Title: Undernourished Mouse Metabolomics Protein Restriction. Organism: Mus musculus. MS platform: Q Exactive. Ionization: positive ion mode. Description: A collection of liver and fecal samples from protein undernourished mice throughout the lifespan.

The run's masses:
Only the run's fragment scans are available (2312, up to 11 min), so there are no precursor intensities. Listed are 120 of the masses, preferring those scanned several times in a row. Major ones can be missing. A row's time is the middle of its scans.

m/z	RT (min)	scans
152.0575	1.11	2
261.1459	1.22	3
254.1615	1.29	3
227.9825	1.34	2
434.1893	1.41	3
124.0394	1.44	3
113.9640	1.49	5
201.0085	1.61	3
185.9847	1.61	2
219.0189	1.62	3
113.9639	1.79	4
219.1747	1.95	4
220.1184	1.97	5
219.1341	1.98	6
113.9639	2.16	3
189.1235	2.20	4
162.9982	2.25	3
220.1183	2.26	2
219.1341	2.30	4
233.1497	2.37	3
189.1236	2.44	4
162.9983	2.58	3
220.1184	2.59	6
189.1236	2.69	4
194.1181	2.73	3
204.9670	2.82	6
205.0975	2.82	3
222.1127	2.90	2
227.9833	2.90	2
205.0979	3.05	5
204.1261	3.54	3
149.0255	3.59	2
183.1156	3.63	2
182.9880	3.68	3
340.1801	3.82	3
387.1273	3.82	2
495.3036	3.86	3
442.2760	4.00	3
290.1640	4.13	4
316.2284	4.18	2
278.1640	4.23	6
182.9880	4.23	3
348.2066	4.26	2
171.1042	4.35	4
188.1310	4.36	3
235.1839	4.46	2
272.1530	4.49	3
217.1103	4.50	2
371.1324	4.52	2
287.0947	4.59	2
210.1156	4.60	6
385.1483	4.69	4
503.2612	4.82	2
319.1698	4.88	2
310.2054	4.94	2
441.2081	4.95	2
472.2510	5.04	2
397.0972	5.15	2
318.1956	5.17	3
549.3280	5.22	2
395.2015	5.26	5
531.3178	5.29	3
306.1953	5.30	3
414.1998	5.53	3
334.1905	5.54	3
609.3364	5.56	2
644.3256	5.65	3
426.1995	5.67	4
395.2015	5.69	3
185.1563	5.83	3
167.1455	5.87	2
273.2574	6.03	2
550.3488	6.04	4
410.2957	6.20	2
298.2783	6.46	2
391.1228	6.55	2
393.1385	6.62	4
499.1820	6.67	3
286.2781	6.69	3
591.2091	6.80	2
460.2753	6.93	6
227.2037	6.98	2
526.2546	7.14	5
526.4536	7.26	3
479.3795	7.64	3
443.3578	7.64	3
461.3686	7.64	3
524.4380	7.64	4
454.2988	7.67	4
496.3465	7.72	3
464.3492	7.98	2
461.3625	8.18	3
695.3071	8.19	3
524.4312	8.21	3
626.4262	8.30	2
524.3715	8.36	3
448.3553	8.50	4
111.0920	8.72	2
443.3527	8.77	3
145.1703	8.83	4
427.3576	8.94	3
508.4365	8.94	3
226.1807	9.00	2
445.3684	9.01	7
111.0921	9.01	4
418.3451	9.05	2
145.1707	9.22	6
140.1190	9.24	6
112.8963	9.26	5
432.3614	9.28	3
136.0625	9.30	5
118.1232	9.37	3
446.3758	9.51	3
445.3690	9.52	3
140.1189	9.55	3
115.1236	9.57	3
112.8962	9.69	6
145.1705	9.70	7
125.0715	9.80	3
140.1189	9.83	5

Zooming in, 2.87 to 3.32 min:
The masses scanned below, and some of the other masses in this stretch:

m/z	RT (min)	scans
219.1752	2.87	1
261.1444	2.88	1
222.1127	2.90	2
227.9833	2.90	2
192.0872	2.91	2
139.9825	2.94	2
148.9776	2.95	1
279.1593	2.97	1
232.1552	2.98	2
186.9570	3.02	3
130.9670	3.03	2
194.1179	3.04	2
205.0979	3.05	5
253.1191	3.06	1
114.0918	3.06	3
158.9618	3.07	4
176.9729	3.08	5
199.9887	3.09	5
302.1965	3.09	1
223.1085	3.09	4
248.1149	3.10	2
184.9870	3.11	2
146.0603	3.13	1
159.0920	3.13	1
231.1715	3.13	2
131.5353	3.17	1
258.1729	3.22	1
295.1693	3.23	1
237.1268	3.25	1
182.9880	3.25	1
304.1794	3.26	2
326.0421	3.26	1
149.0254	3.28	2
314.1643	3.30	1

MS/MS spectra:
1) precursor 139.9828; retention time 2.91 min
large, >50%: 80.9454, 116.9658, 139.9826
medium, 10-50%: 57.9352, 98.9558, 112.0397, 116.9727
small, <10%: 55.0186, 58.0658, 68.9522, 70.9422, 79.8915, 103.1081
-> Likely inorganic or metal-containing ion. (p = 0.80)

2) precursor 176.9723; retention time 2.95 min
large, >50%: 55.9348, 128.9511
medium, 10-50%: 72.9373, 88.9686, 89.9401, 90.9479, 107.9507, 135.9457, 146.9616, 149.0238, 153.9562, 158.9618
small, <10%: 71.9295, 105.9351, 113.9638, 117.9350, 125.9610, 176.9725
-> Likely inorganic or metal-containing ion. (p = 0.80)

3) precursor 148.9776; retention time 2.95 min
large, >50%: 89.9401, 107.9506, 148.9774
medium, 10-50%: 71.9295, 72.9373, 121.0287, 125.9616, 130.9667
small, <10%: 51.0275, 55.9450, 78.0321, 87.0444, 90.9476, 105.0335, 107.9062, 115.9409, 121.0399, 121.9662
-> Likely inorganic or metal-containing ion. (p = 0.80)

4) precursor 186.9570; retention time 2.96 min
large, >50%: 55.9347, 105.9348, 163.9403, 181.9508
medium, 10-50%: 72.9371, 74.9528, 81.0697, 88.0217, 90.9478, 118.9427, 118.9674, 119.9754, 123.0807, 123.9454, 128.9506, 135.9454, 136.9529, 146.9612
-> Likely inorganic or metal-containing ion. (p = 0.80)

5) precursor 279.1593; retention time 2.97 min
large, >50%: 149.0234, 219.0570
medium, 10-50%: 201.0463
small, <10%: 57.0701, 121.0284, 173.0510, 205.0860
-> Ion C16H23O4+, likely [M+H]+ of C16H22O4; structure open. (p = 0.84). Class: Benzene and substituted derivatives. This scan alone may not settle the call.
Peaks:
- 57.0701: C4H9+
- 121.0284: C7H5O2+
- 149.0234: C8H5O3+
Possible structures for C16H22O4 [M+H]+ (probability):
- Dibutyl phthalate, CCCCOC(=O)c1ccccc1C(=O)OCCCC 0.35
- Diisobutyl phthalate, CC(C)COC(=O)c1ccccc1C(=O)OCC(C)C 0.11
- O=C1CCC2(CC1)OOC1(O2)C2CC3CC(C2)CC1C3 0.10
- 2-Methyl butyl propyl phthalate, CCCOC(=O)c1ccccc1C(=O)OCC(C)CC 0.03
- none of these 0.41

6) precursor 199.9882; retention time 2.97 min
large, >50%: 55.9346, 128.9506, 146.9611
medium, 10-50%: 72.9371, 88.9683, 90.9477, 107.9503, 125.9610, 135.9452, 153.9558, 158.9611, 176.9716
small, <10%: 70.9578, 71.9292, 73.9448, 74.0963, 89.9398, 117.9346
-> Likely inorganic or metal-containing ion. (p = 0.80)

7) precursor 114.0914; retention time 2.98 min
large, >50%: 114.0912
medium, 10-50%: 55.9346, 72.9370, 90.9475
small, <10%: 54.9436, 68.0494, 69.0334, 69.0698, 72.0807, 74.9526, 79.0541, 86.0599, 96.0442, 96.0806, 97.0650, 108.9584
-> Ion C6H12NO+, likely [M+H]+ of C6H11NO; structure open.

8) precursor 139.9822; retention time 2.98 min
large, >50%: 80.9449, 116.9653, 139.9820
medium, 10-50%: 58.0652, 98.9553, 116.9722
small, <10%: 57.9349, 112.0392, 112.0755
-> Likely inorganic or metal-containing ion. This scan alone may not settle the call. (p = 0.78)

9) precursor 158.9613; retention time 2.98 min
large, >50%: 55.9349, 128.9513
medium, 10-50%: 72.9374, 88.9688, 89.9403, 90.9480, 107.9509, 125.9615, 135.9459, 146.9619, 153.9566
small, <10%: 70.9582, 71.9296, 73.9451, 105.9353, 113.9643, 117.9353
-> Likely salt cluster ion. (p = 0.80)

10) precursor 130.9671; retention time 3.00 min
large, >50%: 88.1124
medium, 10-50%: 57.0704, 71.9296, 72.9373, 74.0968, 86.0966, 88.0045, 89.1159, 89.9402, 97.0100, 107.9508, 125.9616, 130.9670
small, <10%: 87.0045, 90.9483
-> Likely inorganic or metal-containing ion. (p = 0.80)

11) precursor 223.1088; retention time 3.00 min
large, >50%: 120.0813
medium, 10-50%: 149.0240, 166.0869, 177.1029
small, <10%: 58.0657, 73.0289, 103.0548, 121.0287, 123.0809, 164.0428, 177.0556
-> [M+H]+ of C11H14N2O3; probably Glycyl-phenylalanine, NCC(=O)NC(Cc1ccccc1)C(=O)O or a near isomer. (p = 0.90). Class: Carboxylic acids and derivatives.
Peaks:
- 120.0813: C8H10N+
- 149.0240: C8H5O3+ (C3H10N2 lost)
- 166.0869: C9H12NO2+ (C2H3NO lost)
- 177.0556: C10H9O3+ (CH6N2 lost)
- 177.1029: C10H13N2O+ (CH2O2 lost)

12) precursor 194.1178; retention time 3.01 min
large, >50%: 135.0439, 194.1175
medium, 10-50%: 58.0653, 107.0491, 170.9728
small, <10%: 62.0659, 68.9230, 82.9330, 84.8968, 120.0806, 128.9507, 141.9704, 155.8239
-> Tentatively (4-carboxyphenyl)methyl-trimethylazanium, C[N+](C)(C)Cc1ccc(C(=O)O)cc1 or a related isomer (C11H16NO2, [M]+). (p = 0.52).
Peaks:
- 58.0653: C3H8N+
- 107.0491: C7H7O+ (C4H9NO lost)
- 120.0806: C8H10N+ (C3H6O2 lost)
- 135.0439: C8H7O2+ (C3H9N lost)
- 194.1175: C11H16NO2+ precursor
Possible structures for C11H16NO2 [M]+ (probability):
- (4-carboxyphenyl)methyl-trimethylazanium, C[N+](C)(C)Cc1ccc(C(=O)O)cc1 0.49
- (3-carboxyphenyl)methyl-trimethylazanium, C[N+](C)(C)Cc1cccc(C(=O)O)c1 0.06
- none of these 0.45

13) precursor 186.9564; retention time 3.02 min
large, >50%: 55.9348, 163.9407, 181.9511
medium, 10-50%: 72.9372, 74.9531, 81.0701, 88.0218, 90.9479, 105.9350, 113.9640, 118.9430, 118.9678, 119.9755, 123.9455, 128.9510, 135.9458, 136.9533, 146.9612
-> Likely inorganic or metal-containing ion. (p = 0.80)

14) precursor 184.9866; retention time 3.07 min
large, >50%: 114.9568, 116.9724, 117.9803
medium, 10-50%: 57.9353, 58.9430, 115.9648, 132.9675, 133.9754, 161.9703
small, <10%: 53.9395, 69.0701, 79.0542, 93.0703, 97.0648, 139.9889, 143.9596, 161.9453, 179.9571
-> Likely inorganic or metal-containing ion. (p = 0.80)

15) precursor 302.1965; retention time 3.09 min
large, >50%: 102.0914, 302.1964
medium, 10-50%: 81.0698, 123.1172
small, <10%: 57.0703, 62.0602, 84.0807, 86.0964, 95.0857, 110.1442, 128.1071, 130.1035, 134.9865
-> [M+H]+ of C15H27NO5; best candidate, uncertain: CC1(C)CC(OC(=O)CCC(=O)O)CC(C)(C)N1CCO. (p = 0.64).
Peaks:
- 62.0602: C2H8NO+
- 81.0698: C6H9+
- 84.0807: C5H10N+
- 95.0857: C7H11+
- 102.0914: C5H12NO+
- 123.1172: C9H15+
- 128.1071: C7H14NO+
- 302.1964: C15H28NO5+ precursor
Possible structures for C15H27NO5 [M+H]+ (probability):
- CC1(C)CC(OC(=O)CCC(=O)O)CC(C)(C)N1CCO 0.64
- CC1(C)CC(O)CC(C)(C)N1CCOC(=O)CCC(=O)O 0.05
- CCON1C(C)(C)CC(OC(=O)CCC(=O)O)CC1(C)C 0.04
- CC(O)N1C(C)(C)CC(OC(=O)CCC(=O)O)CC1(C)C 0.03
- none of these 0.24

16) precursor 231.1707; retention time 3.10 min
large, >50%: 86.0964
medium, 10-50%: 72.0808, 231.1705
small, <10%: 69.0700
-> Tentatively H-Ile-Val-OH, CCC(C)C(N)C(=O)NC(C(=O)O)C(C)C or a related isomer (C11H22N2O3, [M+H]+). (p = 0.52). Class: Carboxylic acids and derivatives.
Peaks:
- 69.0700: C5H9+
- 72.0808: C4H10N+
- 86.0964: C5H12N+
- 231.1705: C11H23N2O3+ precursor

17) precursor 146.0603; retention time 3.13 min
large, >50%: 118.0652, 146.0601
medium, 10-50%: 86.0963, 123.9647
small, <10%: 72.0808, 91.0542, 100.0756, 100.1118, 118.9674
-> Composition C9H8NO+; not identified further. (p = 0.98). Class: Indoles and derivatives. This scan alone may not settle the call.
Peaks:
- 91.0542: C7H7+ (C2HNO lost)
- 118.0652: C8H8N+ (CO lost)
- 146.0601: C9H8NO+ precursor

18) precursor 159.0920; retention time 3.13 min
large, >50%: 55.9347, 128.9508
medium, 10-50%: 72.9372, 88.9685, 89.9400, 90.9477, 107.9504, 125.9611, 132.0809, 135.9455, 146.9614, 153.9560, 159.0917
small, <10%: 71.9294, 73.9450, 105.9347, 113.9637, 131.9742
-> Likely inorganic or metal-containing ion. (p = 0.80)

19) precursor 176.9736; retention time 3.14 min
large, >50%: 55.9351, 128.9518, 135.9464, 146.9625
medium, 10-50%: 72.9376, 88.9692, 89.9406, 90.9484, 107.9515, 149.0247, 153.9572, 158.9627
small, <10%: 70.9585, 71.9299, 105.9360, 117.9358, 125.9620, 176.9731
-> Likely inorganic or metal-containing ion. (p = 0.80)

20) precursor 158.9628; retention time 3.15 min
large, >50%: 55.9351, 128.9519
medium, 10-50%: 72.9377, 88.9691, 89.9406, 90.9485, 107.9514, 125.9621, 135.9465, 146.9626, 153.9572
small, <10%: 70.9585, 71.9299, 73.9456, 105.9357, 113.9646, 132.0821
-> Likely salt cluster ion. (p = 0.80)

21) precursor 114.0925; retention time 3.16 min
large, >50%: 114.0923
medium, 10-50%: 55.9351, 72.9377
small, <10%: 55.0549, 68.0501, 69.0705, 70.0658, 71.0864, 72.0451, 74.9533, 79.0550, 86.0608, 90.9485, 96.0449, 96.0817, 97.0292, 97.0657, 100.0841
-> Ion C6H12NO+, likely [M+H]+ of C6H11NO; structure open.

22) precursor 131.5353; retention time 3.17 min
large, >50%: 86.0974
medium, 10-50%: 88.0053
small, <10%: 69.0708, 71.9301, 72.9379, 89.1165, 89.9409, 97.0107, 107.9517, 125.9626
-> No confident formula. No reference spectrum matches.

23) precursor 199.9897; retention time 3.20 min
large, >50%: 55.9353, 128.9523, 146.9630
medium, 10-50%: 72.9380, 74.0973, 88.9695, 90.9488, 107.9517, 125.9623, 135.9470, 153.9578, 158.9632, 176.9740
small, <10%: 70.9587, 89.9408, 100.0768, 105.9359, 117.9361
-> Likely inorganic or metal-containing ion. (p = 0.80)

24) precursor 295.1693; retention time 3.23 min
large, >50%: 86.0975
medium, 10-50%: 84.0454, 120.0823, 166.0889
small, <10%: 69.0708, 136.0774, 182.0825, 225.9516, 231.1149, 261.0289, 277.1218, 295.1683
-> Tentatively CC(=O)NC(CCCCNCc1ccccc1O)C(=O)O or a related isomer (C15H22N2O4, [M+H]+). This scan alone may not settle the call. (p = 0.64).
Peaks:
- 69.0708: C5H9+
- 84.0454: C4H6NO+
- 86.0975: C5H12N+
- 120.0823: C8H10N+
- 136.0774: C8H10NO+
- 182.0825: C9H12NO3+
- 231.1149: C13H15N2O2+
- 295.1683: C15H23N2O4+ precursor
Possible structures for C15H22N2O4 [M+H]+ (probability):
- CC(=O)NC(CCCCNCc1ccccc1O)C(=O)O 0.40
- CC(=O)N(Cc1ccccc1O)C(CCCCN)C(=O)O 0.05
- none of these 0.55

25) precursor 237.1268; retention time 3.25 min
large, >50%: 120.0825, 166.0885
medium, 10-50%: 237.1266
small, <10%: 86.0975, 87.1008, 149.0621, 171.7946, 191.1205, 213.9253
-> Ion C12H17N2O3+, likely [M+H]+ of C12H16N2O3; structure open. This scan alone may not settle the call. (p = 0.75).
Peaks:
- 86.0975: C5H12N+
- 120.0825: C8H10N+
Possible structures for C12H16N2O3 [M+H]+ (probability):
- Ala-phe, CC(N)C(=O)NC(Cc1ccccc1)C(=O)O 0.19
- beta-Ala-Phe, NCCC(=O)NC(Cc1ccccc1)C(=O)O 0.04
- none of these 0.77

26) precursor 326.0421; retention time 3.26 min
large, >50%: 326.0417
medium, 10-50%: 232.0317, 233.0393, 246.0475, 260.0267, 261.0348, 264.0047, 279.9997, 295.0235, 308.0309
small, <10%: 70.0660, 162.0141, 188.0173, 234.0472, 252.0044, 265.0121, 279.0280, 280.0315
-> Tentative composition C11H12N5O3S2+. This scan alone may not settle the call.

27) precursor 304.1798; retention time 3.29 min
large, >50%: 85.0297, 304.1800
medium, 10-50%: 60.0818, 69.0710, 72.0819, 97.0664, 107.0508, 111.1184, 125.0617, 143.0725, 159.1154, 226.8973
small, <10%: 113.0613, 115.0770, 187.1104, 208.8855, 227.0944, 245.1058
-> Low-mass fragments fit 125.0617 C7H9O2+, 111.1184 C8H15+, 85.0297 C4H5O2+, 72.0819 C4H10N+, 69.0710 C5H9+, 60.0818 C3H10N+. No confident formula. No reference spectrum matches.

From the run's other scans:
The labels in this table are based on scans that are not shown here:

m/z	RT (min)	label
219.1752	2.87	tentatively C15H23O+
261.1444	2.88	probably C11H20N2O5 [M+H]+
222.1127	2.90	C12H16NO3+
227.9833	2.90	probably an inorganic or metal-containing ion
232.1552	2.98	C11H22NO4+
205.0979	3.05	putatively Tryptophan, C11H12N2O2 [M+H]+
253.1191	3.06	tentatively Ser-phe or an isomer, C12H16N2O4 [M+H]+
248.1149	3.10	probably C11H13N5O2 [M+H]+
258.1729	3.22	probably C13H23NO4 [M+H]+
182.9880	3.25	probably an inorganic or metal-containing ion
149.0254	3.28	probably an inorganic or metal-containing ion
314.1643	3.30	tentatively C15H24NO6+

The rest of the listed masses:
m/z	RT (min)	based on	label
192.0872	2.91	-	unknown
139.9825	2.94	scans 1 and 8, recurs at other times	probably an inorganic or metal-containing ion (perhaps background, or a peak's tail)
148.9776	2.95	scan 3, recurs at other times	probably an inorganic or metal-containing ion (perhaps background, or a peak's tail)
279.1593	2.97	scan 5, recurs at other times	probably C16H22O4 [M+H]+ (perhaps background, or a peak's tail)
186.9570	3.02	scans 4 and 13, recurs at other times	probably an inorganic or metal-containing ion (perhaps background, or a peak's tail)
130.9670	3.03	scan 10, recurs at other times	probably an inorganic or metal-containing ion (perhaps background, or a peak's tail)
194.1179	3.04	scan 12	tentatively (4-carboxyphenyl)methyl-trimethylazanium or an isomer, C11H16NO2 [M]+, usually a lab contaminant
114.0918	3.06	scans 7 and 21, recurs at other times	probably C6H11NO [M+H]+ (perhaps background, or a peak's tail)
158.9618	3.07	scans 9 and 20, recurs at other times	probably a salt cluster ion (perhaps background, or a peak's tail)
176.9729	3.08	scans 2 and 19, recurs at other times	probably an inorganic or metal-containing ion (perhaps background, or a peak's tail)
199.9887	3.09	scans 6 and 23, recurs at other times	probably an inorganic or metal-containing ion (perhaps background, or a peak's tail)
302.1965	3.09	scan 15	tentatively CC1(C)CC(OC(=O)CCC(=O)O)CC(C)(C)N1CCO, C15H27NO5 [M+H]+, usually a lab contaminant
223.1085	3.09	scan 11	likely Glycyl-phenylalanine or an isomer, C11H14N2O3 [M+H]+
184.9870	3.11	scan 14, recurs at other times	probably an inorganic or metal-containing ion (perhaps background, or a peak's tail)
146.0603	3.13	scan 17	probably C9H8NO+
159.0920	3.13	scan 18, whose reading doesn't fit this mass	unknown
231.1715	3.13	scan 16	tentatively H-Ile-Val-OH or an isomer, C11H22N2O3 [M+H]+
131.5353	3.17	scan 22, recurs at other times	unknown (perhaps background, or a peak's tail)
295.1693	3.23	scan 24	tentatively CC(=O)NC(CCCCNCc1ccccc1O)C(=O)O or an isomer, C15H22N2O4 [M+H]+
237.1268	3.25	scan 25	probably C12H16N2O3 [M+H]+
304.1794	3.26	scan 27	unknown
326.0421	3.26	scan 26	tentatively C11H12N5O3S2+